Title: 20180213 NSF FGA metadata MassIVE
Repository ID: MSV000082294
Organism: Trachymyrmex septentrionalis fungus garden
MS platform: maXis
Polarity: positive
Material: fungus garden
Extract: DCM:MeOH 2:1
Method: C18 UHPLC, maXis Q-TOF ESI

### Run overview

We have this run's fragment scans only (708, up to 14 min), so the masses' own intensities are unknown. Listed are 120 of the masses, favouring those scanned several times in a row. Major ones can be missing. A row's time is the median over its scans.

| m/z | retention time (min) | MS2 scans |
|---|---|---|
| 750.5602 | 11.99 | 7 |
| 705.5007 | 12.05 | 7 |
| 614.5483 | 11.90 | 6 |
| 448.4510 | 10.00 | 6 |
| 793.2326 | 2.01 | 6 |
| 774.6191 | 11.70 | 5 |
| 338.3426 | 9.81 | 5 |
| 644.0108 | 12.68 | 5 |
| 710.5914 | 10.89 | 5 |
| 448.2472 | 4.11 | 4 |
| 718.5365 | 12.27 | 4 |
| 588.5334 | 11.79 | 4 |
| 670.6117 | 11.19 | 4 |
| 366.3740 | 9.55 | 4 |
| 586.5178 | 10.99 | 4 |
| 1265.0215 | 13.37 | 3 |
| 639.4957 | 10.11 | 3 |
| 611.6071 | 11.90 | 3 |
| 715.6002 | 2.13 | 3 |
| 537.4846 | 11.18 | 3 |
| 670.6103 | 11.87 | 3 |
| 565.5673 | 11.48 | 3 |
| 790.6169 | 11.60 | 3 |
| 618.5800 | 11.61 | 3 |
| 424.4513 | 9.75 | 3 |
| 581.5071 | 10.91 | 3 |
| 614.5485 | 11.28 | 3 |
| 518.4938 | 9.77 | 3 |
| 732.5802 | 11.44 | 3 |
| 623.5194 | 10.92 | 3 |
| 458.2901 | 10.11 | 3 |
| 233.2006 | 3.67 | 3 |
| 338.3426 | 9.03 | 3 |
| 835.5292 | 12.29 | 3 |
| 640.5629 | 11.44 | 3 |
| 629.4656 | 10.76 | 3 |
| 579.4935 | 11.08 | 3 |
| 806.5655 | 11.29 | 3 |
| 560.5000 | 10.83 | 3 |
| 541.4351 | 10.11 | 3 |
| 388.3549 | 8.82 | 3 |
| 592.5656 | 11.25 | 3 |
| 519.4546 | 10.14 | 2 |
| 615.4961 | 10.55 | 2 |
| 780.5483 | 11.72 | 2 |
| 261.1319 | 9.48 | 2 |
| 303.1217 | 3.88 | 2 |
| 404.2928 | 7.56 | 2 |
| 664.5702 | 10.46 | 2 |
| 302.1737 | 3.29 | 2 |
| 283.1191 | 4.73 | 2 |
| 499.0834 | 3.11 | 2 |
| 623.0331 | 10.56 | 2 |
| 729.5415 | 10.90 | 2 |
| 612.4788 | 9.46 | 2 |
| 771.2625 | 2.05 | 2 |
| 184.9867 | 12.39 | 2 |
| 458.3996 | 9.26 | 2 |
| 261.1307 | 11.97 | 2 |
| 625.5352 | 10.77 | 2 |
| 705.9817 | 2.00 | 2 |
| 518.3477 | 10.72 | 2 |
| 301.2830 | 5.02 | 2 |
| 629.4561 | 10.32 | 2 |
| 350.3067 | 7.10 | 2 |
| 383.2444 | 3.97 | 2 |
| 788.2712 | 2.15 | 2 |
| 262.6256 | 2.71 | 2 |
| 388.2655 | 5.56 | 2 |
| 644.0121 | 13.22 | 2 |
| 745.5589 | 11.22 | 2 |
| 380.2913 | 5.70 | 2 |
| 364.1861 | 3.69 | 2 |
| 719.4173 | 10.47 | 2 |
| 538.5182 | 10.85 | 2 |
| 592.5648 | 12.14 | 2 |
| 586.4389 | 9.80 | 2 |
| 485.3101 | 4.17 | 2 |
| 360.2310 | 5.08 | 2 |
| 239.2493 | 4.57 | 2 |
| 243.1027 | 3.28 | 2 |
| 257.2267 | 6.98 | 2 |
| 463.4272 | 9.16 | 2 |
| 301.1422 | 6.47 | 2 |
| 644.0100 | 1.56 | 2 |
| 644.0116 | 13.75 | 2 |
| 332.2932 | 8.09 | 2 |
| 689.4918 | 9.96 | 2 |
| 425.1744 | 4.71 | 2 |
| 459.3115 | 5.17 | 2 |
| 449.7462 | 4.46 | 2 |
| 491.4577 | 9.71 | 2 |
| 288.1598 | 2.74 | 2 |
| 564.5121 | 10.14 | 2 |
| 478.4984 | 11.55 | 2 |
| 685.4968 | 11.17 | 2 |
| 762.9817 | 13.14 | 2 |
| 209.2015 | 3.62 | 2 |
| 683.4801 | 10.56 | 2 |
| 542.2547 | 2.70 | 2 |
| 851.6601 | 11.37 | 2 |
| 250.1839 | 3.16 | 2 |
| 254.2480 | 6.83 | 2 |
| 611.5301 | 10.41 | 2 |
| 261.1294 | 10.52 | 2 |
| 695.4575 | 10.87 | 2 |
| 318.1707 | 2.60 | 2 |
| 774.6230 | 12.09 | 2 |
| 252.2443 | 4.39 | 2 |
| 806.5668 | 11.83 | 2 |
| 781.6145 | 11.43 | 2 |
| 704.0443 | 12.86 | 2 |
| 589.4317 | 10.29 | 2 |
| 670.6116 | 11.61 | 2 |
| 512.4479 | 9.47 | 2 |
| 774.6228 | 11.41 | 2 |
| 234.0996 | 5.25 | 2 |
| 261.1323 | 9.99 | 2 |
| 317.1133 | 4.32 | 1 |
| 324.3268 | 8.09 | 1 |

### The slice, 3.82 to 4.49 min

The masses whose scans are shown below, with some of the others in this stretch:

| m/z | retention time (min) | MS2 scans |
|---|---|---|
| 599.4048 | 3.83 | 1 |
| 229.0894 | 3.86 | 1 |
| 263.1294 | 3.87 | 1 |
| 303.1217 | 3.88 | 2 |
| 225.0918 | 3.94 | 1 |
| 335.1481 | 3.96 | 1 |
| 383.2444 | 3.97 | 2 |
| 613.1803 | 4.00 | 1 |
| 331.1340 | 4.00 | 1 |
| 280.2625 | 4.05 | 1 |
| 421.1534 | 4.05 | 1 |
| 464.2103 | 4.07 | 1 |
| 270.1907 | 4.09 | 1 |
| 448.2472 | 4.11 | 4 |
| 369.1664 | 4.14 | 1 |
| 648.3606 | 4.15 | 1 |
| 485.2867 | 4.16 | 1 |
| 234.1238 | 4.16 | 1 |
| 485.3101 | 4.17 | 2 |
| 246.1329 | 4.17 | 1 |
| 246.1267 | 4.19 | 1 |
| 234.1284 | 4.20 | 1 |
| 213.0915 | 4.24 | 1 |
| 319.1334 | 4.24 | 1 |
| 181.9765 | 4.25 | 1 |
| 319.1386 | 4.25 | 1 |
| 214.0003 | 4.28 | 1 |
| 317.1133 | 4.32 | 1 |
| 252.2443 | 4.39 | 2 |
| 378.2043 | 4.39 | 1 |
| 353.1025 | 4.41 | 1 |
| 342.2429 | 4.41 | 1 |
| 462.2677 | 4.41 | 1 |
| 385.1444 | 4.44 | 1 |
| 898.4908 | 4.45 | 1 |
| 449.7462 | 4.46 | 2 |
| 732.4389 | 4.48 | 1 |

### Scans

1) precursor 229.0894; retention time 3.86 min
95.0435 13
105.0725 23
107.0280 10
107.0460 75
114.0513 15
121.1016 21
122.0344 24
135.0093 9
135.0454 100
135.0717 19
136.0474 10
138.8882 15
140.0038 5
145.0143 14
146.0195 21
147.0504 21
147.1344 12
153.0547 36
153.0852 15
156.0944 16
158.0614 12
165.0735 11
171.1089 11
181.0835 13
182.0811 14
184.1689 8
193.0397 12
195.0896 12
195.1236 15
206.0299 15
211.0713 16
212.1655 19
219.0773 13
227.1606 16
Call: Losses from the precursor: CH2O2 + H2O to 165.0735. Fragments with one fitting formula: 121.1016 C9H13+.

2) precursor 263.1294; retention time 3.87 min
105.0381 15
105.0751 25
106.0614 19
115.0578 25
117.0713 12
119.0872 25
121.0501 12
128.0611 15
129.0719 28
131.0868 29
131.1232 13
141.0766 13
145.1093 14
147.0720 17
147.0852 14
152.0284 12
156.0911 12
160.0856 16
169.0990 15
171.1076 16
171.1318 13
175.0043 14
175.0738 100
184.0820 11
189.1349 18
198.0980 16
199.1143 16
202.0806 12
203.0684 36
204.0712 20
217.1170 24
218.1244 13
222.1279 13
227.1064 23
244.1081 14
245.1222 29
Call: Ion formula probably C15H19O4+. Much of the strong signal is not assigned to this ion.

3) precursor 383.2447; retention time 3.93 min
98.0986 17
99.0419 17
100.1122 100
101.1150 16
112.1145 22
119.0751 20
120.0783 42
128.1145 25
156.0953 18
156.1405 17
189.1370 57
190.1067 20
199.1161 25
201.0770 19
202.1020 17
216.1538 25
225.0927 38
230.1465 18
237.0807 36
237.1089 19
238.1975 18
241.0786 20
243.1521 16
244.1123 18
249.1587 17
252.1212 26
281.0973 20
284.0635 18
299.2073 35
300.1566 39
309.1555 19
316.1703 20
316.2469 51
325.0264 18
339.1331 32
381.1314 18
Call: Fragments with one fitting formula: 100.1122 C6H14N+.

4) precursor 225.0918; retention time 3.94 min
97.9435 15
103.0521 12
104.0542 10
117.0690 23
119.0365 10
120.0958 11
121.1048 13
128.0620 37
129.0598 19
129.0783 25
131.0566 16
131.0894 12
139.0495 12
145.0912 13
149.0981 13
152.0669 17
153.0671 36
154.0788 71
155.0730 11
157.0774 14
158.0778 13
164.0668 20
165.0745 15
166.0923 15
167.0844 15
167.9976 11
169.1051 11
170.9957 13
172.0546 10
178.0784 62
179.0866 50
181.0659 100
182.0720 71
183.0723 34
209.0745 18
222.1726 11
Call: Ion formula probably C15H13O2+. Much of the strong signal is not assigned to this ion.

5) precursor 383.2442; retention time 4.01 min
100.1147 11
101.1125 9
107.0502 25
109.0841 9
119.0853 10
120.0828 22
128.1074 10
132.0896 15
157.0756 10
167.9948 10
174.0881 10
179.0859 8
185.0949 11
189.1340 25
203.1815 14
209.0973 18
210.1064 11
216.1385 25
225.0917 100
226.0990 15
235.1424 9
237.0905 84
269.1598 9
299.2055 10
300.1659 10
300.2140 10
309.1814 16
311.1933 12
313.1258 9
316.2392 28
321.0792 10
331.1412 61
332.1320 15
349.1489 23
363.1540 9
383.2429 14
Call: Losses from the precursor: C6H12O6 to 203.1815. Fragments with one fitting formula: 119.0853 C9H11+.

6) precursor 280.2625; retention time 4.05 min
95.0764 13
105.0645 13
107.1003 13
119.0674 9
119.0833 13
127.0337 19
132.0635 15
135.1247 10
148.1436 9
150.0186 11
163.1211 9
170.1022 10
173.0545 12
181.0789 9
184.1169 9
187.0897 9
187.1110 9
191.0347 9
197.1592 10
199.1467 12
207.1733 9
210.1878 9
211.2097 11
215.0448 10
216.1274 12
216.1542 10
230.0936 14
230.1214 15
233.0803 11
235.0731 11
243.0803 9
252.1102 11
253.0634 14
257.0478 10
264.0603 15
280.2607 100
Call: Ion formula probably C18H34NO+. This scan alone may not settle the call. Much of the strong signal is not assigned to this ion.

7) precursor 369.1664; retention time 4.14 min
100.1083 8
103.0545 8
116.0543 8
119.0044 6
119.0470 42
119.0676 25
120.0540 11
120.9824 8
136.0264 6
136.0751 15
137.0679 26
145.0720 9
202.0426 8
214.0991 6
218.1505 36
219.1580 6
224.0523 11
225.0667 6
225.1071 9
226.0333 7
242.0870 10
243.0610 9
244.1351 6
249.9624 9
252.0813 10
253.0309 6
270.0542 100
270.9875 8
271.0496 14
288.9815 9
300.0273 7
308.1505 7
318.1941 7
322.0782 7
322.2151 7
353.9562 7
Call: Ion formula probably C20H26NaO5+. This scan alone may not settle the call. Much of the strong signal is not assigned to this ion.

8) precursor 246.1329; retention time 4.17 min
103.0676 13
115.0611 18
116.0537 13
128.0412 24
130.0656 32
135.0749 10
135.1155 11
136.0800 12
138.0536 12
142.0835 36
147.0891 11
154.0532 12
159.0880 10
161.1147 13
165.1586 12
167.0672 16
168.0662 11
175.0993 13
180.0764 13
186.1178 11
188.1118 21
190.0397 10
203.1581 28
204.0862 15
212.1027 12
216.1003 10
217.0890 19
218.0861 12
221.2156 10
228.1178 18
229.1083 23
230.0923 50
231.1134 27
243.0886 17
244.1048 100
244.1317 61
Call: Losses from the precursor: C3H6 to 204.0862. Fragments with one fitting formula: 130.0656 C9H8N+.

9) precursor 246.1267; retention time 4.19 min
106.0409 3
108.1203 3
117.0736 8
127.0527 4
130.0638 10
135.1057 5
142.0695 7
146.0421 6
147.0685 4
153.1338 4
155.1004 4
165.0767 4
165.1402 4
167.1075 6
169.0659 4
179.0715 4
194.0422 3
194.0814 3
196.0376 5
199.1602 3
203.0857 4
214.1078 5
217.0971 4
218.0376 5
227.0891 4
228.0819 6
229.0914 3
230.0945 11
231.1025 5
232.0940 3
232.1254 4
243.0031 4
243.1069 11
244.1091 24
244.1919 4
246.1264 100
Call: Ion formula probably C18H16N+.

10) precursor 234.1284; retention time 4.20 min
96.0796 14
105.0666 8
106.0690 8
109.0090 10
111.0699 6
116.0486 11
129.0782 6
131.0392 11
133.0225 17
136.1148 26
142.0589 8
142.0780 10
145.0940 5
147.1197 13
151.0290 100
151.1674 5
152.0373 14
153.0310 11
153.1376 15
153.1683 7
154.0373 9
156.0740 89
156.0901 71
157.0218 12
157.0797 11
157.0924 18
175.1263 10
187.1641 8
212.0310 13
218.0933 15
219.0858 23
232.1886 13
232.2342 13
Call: Ion formula probably C17H16N+. This scan alone may not settle the call. Much of the strong signal is not assigned to this ion.

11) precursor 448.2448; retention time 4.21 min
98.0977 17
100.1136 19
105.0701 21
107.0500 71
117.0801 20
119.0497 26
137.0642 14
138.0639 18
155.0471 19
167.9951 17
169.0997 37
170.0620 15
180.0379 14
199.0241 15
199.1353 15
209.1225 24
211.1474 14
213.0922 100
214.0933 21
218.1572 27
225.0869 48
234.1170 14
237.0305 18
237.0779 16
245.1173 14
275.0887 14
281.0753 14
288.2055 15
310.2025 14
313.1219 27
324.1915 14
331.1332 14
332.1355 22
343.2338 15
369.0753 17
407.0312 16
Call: Fragments with one fitting formula: 107.0500 C7H7O+, 105.0701 C8H9+.

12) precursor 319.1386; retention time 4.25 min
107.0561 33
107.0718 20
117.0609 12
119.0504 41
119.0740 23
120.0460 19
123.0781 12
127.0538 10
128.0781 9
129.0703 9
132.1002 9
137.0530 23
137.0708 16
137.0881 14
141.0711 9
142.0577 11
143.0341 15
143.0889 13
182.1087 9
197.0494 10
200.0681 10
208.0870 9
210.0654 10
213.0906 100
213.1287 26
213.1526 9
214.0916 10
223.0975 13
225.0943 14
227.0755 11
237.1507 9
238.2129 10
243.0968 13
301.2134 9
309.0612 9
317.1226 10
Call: Fragments with one fitting formula: 129.0703 C10H9+, 127.0538 C10H7+.

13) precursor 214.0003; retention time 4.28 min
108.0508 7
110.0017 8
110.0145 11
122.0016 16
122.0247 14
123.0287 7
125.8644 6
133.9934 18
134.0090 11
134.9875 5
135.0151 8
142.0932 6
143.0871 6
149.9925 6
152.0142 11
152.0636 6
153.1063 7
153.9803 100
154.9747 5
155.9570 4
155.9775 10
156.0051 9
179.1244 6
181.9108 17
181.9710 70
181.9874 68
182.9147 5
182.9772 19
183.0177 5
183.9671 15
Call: Composition C8H8NO2S2+; not identified further. This scan alone may not settle the call. Much of the strong signal is not assigned to this ion.

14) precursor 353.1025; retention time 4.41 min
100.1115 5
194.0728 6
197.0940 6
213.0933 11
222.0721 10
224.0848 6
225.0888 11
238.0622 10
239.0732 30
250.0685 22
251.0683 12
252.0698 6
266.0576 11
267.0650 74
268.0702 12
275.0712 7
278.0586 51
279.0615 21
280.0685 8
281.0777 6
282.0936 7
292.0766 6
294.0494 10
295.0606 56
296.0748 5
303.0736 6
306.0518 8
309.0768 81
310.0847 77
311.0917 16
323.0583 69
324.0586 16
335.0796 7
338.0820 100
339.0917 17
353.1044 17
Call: Ion formula probably C20H17O6+.
Peak assignments:
- 197.0940 = C14H13O+
- 225.0888 = C15H13O2+
- 251.0683 = C16H11O3+
- 267.0650 = C16H11O4+
- 275.0712 = C18H11O3+
- 295.0606 = C17H11O5+
- 309.0768 = C18H13O5+
- 311.0917 = C18H15O5+
- 353.1044 = precursor

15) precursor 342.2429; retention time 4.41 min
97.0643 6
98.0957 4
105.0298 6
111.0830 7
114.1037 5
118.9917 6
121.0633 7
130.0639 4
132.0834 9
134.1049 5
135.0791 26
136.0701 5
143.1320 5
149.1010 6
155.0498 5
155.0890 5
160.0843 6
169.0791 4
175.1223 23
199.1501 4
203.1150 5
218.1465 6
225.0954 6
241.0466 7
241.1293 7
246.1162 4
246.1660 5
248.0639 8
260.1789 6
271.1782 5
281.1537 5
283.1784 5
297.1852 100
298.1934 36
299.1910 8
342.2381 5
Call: Ion formula probably C22H32NO2+.
Peak assignments:
- 97.0643 = C6H9O+
- 98.0957 = C6H12N+
- 121.0633 = C8H9O+
- 130.0639 = C9H8N+
- 135.0791 = C9H11O+
- 155.0498 = C11H7O+
- 297.1852 = C20H25O2+
- 342.2381 = precursor

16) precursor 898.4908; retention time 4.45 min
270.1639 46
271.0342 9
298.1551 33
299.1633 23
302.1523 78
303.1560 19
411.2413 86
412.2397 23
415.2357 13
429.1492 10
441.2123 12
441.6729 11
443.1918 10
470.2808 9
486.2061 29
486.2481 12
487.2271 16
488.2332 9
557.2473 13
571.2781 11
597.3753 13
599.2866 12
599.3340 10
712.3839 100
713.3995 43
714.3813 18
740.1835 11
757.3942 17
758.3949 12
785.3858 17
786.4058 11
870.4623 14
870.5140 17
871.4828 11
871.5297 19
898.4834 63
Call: Losses from the precursor: HCN to 871.4828, C2H4 to 870.4623.

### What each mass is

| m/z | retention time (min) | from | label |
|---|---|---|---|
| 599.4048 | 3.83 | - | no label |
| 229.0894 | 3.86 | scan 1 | no label |
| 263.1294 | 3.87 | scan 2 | tentatively C15H19O4+ (the spectrum may be mixed) |
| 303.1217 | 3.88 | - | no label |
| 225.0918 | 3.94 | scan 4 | tentatively C15H13O2+ (the spectrum may be mixed) |
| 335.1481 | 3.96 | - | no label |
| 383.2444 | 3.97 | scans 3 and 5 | no label |
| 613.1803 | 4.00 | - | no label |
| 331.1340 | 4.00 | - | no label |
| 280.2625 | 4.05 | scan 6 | tentatively C18H34NO+ (the spectrum may be mixed) |
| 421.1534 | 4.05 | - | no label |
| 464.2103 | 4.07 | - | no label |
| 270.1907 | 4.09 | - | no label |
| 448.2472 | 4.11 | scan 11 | no label |
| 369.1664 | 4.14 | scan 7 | tentatively C20H26NaO5+ (the spectrum may be mixed) |
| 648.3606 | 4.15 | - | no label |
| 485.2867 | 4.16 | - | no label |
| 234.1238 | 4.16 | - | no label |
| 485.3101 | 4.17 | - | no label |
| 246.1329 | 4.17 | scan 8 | no label |
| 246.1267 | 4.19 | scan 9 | tentatively C18H16N+ |
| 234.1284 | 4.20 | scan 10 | tentatively C17H16N+ (the spectrum may be mixed) |
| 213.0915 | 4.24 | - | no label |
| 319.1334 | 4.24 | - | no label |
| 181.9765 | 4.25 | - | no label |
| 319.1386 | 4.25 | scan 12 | no label |
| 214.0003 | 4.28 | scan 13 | probably C8H8NO2S2+ (the spectrum may be mixed) |
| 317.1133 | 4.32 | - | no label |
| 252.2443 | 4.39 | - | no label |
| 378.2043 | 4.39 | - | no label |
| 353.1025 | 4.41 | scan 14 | tentatively C20H17O6+ |
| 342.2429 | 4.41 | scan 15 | tentatively C22H32NO2+ |
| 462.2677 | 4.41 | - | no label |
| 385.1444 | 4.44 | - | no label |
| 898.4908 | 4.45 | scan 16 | no label |
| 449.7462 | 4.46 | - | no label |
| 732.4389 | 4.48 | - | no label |